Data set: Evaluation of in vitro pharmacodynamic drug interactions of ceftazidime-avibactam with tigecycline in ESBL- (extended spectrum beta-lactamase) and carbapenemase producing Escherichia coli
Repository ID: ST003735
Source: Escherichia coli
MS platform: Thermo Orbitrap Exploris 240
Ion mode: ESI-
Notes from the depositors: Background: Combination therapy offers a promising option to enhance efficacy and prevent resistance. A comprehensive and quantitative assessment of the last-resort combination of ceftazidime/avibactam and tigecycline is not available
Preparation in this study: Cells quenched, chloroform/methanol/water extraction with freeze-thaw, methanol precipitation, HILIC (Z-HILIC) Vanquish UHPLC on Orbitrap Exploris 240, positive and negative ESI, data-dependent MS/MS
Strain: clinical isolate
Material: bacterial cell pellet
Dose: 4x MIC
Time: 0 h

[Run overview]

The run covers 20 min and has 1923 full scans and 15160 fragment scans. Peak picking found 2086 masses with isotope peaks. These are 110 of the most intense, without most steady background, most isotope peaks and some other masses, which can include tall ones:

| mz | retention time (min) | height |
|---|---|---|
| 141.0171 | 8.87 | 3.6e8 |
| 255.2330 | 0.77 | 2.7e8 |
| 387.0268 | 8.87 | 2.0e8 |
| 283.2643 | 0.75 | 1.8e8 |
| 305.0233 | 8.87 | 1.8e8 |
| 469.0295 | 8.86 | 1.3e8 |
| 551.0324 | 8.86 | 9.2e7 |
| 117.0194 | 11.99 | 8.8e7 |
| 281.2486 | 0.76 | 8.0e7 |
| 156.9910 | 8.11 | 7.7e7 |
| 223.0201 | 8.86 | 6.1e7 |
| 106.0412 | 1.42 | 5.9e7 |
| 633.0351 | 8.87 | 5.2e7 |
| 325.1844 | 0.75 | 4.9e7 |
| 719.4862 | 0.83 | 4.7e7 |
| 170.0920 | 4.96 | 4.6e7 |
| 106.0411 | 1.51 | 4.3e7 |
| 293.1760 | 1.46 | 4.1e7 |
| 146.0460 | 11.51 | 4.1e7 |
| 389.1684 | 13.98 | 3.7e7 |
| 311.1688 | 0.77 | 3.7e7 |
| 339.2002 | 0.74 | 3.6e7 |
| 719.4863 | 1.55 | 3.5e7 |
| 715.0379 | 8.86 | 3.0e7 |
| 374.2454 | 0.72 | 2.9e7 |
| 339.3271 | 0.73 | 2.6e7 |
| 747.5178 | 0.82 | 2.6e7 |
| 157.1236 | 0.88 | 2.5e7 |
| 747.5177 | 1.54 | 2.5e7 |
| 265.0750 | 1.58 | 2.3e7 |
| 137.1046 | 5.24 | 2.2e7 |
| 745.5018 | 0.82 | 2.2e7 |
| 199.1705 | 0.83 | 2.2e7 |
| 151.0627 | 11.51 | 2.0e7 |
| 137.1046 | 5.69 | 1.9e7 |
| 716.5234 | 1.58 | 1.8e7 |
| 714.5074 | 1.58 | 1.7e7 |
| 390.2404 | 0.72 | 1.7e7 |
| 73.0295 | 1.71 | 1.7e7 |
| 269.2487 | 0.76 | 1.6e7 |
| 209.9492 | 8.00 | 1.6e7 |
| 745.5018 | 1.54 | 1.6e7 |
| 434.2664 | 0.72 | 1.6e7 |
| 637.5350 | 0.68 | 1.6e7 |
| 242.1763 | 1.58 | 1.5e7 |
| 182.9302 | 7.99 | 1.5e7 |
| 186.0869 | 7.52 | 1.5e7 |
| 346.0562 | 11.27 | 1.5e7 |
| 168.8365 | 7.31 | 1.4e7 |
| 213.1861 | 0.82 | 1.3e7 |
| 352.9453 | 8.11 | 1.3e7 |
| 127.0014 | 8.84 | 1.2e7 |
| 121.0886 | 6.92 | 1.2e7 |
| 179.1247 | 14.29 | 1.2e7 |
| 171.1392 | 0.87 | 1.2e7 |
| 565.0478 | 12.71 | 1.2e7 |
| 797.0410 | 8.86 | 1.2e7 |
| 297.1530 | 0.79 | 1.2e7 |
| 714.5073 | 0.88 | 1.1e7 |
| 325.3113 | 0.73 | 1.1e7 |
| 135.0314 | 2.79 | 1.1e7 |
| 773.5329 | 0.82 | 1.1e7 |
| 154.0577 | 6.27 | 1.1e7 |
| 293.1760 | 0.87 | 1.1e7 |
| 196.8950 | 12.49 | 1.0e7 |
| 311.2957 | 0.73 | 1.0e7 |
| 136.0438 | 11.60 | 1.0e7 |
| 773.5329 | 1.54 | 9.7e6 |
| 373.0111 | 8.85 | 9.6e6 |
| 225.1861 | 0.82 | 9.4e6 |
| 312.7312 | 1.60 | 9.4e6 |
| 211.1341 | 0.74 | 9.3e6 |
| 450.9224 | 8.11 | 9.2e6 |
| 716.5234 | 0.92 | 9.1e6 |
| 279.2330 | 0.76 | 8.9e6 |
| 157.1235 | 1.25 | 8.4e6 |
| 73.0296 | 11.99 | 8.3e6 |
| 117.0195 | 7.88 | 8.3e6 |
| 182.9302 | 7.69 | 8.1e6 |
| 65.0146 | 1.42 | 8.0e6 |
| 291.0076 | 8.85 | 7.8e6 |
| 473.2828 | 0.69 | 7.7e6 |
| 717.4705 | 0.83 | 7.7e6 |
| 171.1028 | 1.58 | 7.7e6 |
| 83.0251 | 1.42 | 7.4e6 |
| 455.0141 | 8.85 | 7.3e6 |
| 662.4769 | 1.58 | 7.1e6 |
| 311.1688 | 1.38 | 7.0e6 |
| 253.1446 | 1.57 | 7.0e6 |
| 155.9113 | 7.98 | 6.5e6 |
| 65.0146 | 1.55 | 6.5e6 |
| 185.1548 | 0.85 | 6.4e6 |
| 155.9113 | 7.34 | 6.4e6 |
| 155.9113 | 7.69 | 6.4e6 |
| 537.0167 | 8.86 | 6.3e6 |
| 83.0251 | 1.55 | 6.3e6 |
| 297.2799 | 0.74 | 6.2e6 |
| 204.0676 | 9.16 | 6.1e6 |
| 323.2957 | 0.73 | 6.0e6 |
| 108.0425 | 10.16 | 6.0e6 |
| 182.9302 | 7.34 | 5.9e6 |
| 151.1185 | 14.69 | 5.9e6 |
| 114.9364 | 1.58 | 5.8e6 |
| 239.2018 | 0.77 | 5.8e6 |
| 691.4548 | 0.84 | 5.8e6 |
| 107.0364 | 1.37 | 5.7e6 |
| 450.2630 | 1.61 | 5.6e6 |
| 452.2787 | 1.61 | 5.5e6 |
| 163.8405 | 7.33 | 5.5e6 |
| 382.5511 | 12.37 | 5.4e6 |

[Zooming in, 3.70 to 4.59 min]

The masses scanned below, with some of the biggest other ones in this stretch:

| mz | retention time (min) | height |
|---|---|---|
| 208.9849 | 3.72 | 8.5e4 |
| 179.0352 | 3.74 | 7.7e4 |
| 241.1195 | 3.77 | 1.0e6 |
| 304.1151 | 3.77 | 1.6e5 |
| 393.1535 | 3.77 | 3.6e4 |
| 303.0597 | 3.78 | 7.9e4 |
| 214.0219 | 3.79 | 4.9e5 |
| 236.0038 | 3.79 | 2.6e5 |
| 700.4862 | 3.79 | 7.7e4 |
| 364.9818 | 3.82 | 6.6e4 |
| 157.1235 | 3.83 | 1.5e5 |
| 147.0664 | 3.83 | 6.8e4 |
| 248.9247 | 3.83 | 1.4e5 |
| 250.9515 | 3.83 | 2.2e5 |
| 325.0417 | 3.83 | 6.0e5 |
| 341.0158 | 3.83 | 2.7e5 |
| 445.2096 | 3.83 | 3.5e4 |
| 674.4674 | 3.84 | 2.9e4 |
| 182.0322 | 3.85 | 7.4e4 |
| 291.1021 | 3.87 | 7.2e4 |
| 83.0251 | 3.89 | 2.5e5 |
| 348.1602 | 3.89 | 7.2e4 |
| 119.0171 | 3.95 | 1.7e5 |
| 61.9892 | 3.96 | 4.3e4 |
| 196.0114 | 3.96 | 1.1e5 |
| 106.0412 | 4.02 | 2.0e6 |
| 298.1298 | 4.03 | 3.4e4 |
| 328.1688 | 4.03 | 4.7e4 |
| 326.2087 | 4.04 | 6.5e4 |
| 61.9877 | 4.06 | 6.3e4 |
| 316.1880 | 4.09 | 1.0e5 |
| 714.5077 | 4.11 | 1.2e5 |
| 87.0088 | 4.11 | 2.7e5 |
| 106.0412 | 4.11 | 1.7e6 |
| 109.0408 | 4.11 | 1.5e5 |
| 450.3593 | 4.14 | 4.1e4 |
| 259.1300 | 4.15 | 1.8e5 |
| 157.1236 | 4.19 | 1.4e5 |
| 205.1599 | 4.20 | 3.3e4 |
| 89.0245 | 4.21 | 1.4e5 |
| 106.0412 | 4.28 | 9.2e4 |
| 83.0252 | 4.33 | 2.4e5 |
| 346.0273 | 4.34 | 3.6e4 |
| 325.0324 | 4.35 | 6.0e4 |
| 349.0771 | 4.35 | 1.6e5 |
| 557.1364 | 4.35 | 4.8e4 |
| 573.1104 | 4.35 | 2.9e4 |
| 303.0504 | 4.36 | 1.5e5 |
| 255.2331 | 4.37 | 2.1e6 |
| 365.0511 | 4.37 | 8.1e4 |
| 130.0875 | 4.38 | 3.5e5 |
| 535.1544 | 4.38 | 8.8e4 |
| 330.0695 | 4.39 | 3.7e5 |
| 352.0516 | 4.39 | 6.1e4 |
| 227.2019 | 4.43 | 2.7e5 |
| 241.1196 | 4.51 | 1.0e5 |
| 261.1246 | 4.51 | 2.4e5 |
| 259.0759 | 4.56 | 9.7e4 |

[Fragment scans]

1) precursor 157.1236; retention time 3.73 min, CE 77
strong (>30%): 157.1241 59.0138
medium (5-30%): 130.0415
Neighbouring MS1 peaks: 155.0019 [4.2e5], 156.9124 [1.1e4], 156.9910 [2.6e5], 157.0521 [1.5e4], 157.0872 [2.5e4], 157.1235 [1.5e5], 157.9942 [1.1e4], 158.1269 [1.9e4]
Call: Likely formula C9H18O2 ([M-H]-, ion C9H17O2-).
Possible structures for C9H18O2 [M-H]- (probability):
  10% 3,5,5-trimethyl-hexanoic acid, CC(CC(=O)O)CC(C)(C)C
  90% not listed
Assigned peaks:
  59.0138 = C2H3O2- loss of C7H14
  157.1241 = C9H17O2- precursor

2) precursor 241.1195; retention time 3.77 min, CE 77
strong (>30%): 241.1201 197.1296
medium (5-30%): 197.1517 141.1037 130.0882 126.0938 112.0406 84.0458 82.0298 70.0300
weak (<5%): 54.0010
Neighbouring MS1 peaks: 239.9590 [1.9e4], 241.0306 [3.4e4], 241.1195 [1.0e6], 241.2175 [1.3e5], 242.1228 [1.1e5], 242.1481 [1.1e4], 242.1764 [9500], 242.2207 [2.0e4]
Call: Likely formula C11H18N2O4 ([M-H]-, ion C11H17N2O4-). Likely class: Carboxylic acids and derivatives.
Possible structures for C11H18N2O4 [M-H]- (probability):
  41% Pyroglutamylleucine, CC(C)CC(NC(=O)C1CCC(=O)N1)C(=O)O
  28% PyroglutamylIsoleucine, CCC(C)C(NC(=O)C1CCC(=O)N1)C(=O)O
  5% 2-[(5-oxopyrrolidine-2-carbonyl)amino]hexanoic acid, CCCCC(NC(=O)C1CCC(=O)N1)C(=O)O
  26% not listed
Assigned peaks:
  70.0300 = C3H4NO-
  82.0298 = C4H4NO-
  84.0458 = C4H6NO-
  112.0406 = C5H6NO2-
  130.0882 = C6H12NO2-
  141.1037 = C7H13N2O-
  197.1296 = C10H17N2O2- loss of CO2
  241.1201 = C11H17N2O4- precursor

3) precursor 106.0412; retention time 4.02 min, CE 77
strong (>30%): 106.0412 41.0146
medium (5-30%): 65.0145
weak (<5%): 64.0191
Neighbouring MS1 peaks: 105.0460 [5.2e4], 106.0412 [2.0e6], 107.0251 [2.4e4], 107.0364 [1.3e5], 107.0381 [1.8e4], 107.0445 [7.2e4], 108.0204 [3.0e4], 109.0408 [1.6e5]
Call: Likely formula C5H5N3 ([M-H]-, ion C5H4N3-).
Possible structures for C5H5N3 [M-H]- (probability):
  11% 5-ethynyl-1H-imidazol-2-amine, C#Cc1cnc(N)[nH]1
  4% CC(CC#N)=NC#N (in silico)
  85% not listed
Assigned peaks:
  64.0191 = C4H2N- loss of CH2N2
  65.0145 = C3HN2- loss of C2H3N
  106.0412 = C5H4N3- precursor

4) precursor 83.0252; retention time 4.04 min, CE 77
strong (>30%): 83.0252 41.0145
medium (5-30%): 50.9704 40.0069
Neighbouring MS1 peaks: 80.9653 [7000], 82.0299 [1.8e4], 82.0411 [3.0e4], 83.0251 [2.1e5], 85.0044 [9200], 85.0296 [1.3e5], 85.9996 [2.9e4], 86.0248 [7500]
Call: Likely formula C3H4N2O ([M-H]-, ion C3H3N2O-).
Possible structures for C3H4N2O [M-H]- (probability):
  43% N-cyanoacetamide, CC(=O)NC#N
  57% not listed

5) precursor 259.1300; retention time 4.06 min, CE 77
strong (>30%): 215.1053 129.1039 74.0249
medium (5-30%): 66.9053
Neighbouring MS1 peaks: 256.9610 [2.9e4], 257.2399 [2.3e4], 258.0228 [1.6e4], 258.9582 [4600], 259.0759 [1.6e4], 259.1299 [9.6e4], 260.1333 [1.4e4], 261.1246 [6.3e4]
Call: Likely formula C11H20N2O5 ([M-H]-, ion C11H19N2O5-).
Possible structures for C11H20N2O5 [M-H]- (probability):
  7% CC(=O)NC(C(=O)NC(C(=O)O)C(C)O)C(C)C (in silico)
  4% CC(O)CC(=O)NC(C(=O)NCC(=O)O)C(C)C (in silico)
  89% not listed
Assigned peaks:
  74.0249 = C2H4NO2-
  129.1039 = C6H13N2O-

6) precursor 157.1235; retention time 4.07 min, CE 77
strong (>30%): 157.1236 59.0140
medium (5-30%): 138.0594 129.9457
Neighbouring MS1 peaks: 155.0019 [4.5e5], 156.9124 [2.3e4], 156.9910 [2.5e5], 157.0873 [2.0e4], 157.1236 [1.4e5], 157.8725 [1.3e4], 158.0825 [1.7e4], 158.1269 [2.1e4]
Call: Likely formula C9H18O2 ([M-H]-, ion C9H17O2-).
Possible structures for C9H18O2 [M-H]- (probability):
  29% Heptyl acetate, CCCCCCCOC(C)=O
  71% not listed
Assigned peaks:
  59.0140 = C2H3O2- loss of C7H14
  157.1236 = C9H17O2- precursor

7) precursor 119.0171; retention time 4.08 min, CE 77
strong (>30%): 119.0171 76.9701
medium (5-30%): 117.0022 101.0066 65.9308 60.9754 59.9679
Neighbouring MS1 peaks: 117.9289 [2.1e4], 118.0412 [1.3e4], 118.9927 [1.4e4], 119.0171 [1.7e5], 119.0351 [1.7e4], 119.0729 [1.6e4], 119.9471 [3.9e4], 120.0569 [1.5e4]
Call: Ion formula probably C4H7O2S-. Likely class: Sulfonyls.
Assigned peaks:
  60.9754 = CHOS- loss of C3H6O
  76.9701 = CHO2S- loss of C3H6
  101.0066 = C4H5OS- loss of H2O
  119.0171 = C4H7O2S- precursor

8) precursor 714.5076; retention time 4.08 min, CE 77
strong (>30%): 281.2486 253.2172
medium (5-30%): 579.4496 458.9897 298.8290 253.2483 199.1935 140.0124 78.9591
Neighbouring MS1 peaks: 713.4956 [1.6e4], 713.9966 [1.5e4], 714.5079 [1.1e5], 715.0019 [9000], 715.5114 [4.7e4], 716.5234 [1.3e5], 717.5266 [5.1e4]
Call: Fragments are those of a phosphatidylethanolamine. Mass fits PE 16:1_18:1, C39H74NO8P, as [M-H]-.
Assigned peaks:
  78.9591 = O3P-
  140.0124 = C2H7NO4P-
  253.2172 = C16H29O2-
  281.2486 = C18H33O2-

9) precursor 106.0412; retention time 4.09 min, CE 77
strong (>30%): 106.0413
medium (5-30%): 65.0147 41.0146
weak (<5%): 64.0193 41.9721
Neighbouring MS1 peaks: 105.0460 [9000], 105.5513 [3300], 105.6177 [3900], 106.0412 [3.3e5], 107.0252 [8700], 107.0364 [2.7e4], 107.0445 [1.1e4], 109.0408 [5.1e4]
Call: Likely formula C5H5N3 ([M-H]-, ion C5H4N3-).
Possible structures for C5H5N3 [M-H]- (probability):
  11% 5-ethynyl-1H-imidazol-2-amine, C#Cc1cnc(N)[nH]1
  4% CC(CC#N)=NC#N (in silico)
  85% not listed
Assigned peaks:
  64.0193 = C4H2N- loss of CH2N2
  65.0147 = C3HN2- loss of C2H3N
  106.0413 = C5H4N3- precursor

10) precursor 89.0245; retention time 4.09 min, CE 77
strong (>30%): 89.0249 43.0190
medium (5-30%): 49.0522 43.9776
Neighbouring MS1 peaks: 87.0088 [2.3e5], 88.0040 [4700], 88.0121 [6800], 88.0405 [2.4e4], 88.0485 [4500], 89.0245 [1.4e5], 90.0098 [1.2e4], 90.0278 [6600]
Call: Composition C3H5O3-; not identified further.
Assigned peaks:
  43.0190 = C2H3O- loss of CH2O2
  89.0249 = C3H5O3- precursor

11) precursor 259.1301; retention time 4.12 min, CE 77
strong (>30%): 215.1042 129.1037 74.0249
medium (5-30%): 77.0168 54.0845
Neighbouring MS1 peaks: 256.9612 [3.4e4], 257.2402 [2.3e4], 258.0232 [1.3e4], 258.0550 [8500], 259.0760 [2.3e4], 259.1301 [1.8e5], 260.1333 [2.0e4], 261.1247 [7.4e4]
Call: Likely formula C11H20N2O5 ([M-H]-, ion C11H19N2O5-).
Possible structures for C11H20N2O5 [M-H]- (probability):
  7% CC(=O)NC(C(=O)NC(C(=O)O)C(C)O)C(C)C (in silico)
  4% CC(O)CC(=O)NC(C(=O)NCC(=O)O)C(C)C (in silico)
  89% not listed
Assigned peaks:
  74.0249 = C2H4NO2-
  129.1037 = C6H13N2O-
  215.1042 = C9H15N2O4- loss of C2H4O

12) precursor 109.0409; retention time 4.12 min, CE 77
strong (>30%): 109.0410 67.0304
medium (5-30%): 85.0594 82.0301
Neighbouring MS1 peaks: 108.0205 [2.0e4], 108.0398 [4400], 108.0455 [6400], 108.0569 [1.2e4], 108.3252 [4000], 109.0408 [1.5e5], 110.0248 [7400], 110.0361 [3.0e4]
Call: Likely formula C5H6N2O ([M-H]-, ion C5H5N2O-).
Assigned peaks:
  67.0304 = C3H3N2- loss of C2H2O
  82.0301 = C4H4NO- loss of HCN
  109.0410 = C5H5N2O- precursor

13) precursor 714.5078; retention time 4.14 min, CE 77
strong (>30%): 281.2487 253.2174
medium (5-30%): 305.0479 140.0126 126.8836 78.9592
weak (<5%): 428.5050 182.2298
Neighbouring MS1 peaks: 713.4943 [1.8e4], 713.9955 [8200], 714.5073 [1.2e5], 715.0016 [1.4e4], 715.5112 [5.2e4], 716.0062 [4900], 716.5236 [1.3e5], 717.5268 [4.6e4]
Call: The fragments point to phosphatidylethanolamine: PE 16:1_18:1, C39H74NO8P, [M-H]-.
Assigned peaks:
  78.9592 = O3P-
  140.0126 = C2H7NO4P-
  253.2174 = C16H29O2-
  281.2487 = C18H33O2-

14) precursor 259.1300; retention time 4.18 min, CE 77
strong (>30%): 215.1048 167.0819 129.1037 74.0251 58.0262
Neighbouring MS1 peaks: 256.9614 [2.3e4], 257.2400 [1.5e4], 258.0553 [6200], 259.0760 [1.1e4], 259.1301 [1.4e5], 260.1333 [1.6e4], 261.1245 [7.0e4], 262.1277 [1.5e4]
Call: Likely formula C11H20N2O5 ([M-H]-, ion C11H19N2O5-). Likely class: Carboxylic acids and derivatives.
Possible structures for C11H20N2O5 [M-H]- (probability):
  7% CC(=O)NC(C(=O)NC(C(=O)O)C(C)O)C(C)C (in silico)
  4% CC(O)CC(=O)NC(C(=O)NCC(=O)O)C(C)C (in silico)
  89% not listed
Assigned peaks:
  74.0251 = C2H4NO2-
  129.1037 = C6H13N2O-
  167.0819 = C8H11N2O2- loss of C3H8O3
  215.1048 = C9H15N2O4- loss of C2H4O

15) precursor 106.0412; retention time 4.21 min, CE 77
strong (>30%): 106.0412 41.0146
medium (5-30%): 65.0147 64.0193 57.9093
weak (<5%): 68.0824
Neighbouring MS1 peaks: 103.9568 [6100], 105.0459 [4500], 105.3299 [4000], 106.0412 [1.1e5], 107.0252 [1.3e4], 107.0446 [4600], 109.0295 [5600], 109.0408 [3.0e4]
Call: Composition C5H4N3-; not identified further.
Assigned peaks:
  64.0193 = C4H2N- loss of CH2N2
  65.0147 = C3HN2- loss of C2H3N
  106.0412 = C5H4N3- precursor

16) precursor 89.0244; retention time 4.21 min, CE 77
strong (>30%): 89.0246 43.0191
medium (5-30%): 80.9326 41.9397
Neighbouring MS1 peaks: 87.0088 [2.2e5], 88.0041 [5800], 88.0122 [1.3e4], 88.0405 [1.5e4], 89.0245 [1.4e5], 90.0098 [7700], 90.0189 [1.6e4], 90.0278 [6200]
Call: Composition C3H5O3-; not identified further.
Assigned peaks:
  43.0191 = C2H3O- loss of CH2O2
  89.0246 = C3H5O3- precursor

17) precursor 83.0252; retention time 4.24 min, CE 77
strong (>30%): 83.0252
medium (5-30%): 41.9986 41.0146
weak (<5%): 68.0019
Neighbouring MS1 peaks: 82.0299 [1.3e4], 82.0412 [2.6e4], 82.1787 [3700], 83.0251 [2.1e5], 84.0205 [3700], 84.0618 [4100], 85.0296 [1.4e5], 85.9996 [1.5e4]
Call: Likely formula C3H4N2O ([M-H]-, ion C3H3N2O-).
Possible structures for C3H4N2O [M-H]- (probability):
  30% N-cyanoacetamide, CC(=O)NC#N
  70% not listed
Assigned peaks:
  41.9986 = CNO- loss of C2H3N
  68.0019 = C2N2O-•
  83.0252 = C3H3N2O- precursor

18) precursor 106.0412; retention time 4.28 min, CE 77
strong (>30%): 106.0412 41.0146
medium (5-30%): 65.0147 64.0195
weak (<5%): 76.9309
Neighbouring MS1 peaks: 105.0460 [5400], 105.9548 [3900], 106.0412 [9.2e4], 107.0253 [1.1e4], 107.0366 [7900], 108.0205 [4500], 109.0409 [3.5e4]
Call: Composition C5H4N3-; not identified further.
Assigned peaks:
  64.0195 = C4H2N- loss of CH2N2
  65.0147 = C3HN2- loss of C2H3N
  106.0412 = C5H4N3- precursor

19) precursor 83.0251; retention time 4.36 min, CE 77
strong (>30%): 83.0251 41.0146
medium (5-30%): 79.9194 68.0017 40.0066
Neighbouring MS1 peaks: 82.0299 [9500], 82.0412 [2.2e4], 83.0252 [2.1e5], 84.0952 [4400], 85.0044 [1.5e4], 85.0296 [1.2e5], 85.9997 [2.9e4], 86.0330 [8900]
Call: Likely formula C3H4N2O ([M-H]-, ion C3H3N2O-).
Possible structures for C3H4N2O [M-H]- (probability):
  43% N-cyanoacetamide, CC(=O)NC#N
  57% not listed
Assigned peaks:
  68.0017 = C2N2O-•
  83.0251 = C3H3N2O- precursor

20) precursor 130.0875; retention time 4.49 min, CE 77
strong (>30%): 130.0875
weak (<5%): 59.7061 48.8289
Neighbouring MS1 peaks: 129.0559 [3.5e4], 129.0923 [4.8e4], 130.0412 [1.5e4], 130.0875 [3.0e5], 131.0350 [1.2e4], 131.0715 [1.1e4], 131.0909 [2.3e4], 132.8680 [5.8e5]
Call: Composition C6H12NO2-; not identified further. This scan alone may not settle the call.

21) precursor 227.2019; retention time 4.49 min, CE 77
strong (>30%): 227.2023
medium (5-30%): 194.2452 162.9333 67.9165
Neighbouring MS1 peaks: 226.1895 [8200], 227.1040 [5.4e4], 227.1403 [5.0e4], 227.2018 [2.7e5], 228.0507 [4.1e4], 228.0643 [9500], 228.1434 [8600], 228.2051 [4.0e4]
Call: Composition C14H27O2-; not identified further.

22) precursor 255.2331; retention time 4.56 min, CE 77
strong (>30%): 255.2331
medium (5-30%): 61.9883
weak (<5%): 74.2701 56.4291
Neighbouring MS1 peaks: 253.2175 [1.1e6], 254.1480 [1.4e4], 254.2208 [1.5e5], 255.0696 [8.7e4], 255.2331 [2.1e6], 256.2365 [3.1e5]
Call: Composition C16H31O2-; not identified further. This scan alone may not settle the call.

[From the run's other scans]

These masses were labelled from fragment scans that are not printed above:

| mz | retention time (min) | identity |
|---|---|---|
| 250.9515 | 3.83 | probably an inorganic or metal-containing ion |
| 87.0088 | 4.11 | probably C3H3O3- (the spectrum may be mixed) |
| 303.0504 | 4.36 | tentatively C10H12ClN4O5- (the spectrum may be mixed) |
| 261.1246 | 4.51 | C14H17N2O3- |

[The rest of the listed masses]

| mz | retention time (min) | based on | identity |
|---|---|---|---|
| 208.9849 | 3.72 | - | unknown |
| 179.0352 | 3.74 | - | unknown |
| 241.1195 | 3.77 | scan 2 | probably C11H18N2O4 [M-H]- |
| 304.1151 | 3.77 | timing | probably [M+NO3]- of the molecule that gives 241.1195 (C11H18N2O4) |
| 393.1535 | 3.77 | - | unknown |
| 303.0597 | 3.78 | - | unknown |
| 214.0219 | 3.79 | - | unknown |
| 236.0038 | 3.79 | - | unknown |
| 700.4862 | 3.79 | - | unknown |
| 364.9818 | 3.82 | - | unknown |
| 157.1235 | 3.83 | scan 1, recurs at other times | probably C9H18O2 [M-H]- (perhaps background, or a peak's tail) |
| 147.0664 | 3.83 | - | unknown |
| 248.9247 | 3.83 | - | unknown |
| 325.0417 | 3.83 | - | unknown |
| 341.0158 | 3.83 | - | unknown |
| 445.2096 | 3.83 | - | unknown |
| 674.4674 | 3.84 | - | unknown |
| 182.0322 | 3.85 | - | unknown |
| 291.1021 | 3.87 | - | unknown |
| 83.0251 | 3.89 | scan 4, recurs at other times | probably C3H4N2O [M-H]- (perhaps background, or a peak's tail) |
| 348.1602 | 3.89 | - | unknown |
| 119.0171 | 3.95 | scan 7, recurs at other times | tentatively C4H7O2S- (perhaps background, or a peak's tail) |
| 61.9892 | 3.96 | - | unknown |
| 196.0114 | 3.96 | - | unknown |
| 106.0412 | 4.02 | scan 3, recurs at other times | probably C5H5N3 [M-H]- (perhaps background, or a peak's tail) |
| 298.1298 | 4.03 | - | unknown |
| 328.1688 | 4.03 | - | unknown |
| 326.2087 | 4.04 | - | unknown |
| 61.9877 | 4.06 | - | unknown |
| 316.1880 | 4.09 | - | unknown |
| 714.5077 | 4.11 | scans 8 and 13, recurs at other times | PE 16:1_18:1, C39H74NO8P [M-H]- (perhaps background, or a peak's tail) |
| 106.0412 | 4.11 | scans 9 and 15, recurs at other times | probably C5H5N3 [M-H]- (perhaps background, or a peak's tail) |
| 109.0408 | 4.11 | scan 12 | probably C5H6N2O [M-H]- |
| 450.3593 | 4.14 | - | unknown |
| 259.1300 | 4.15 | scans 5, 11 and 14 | probably C11H20N2O5 [M-H]- |
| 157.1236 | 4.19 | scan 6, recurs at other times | probably C9H18O2 [M-H]- (perhaps background, or a peak's tail) |
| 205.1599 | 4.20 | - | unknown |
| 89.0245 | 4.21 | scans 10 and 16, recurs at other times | C3H5O3- (perhaps background, or a peak's tail) |
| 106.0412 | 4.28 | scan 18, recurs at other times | C5H4N3- (perhaps background, or a peak's tail) |
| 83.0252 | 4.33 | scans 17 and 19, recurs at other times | probably C3H4N2O [M-H]- (perhaps background, or a peak's tail) |
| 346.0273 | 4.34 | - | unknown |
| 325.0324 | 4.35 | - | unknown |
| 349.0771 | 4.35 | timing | probably [M-H+CH3COONa]- of the molecule that gives 303.0504 (tentatively C10H12N4O5) |
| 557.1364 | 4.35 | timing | probably [2M+Na-2H]- of the molecule that gives 303.0504 (tentatively C10H12N4O5) |
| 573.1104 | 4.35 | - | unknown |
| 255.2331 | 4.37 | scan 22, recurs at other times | probably C16H31O2- (perhaps background, or a peak's tail) |
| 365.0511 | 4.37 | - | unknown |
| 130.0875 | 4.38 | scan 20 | probably C6H12NO2- |
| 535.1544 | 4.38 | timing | probably [2M-H]- of the molecule that gives 303.0504 (tentatively C10H12N4O5) |
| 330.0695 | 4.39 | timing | probably [M+NO3]- of the molecule that gives 303.0504 (tentatively C10H12N4O5) |
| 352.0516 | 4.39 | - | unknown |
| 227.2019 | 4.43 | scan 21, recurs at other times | probably C14H27O2- (perhaps background, or a peak's tail) |
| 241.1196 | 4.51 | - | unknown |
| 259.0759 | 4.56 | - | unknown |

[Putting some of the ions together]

- At 3.77 min, 2 masses probably come from one molecule, C11H18N2O4: 241.1195 [M-H]- and 304.1151 [M+NO3]-.
- At 4.36 min, 5 masses probably come from one molecule, C10H12N4O5: 303.0504 [M+Cl]-, 330.0695 [M+NO3]-, 349.0771 [M-H+CH3COONa]-, 535.1544 [2M-H]- and 557.1364 [2M+Na-2H]-.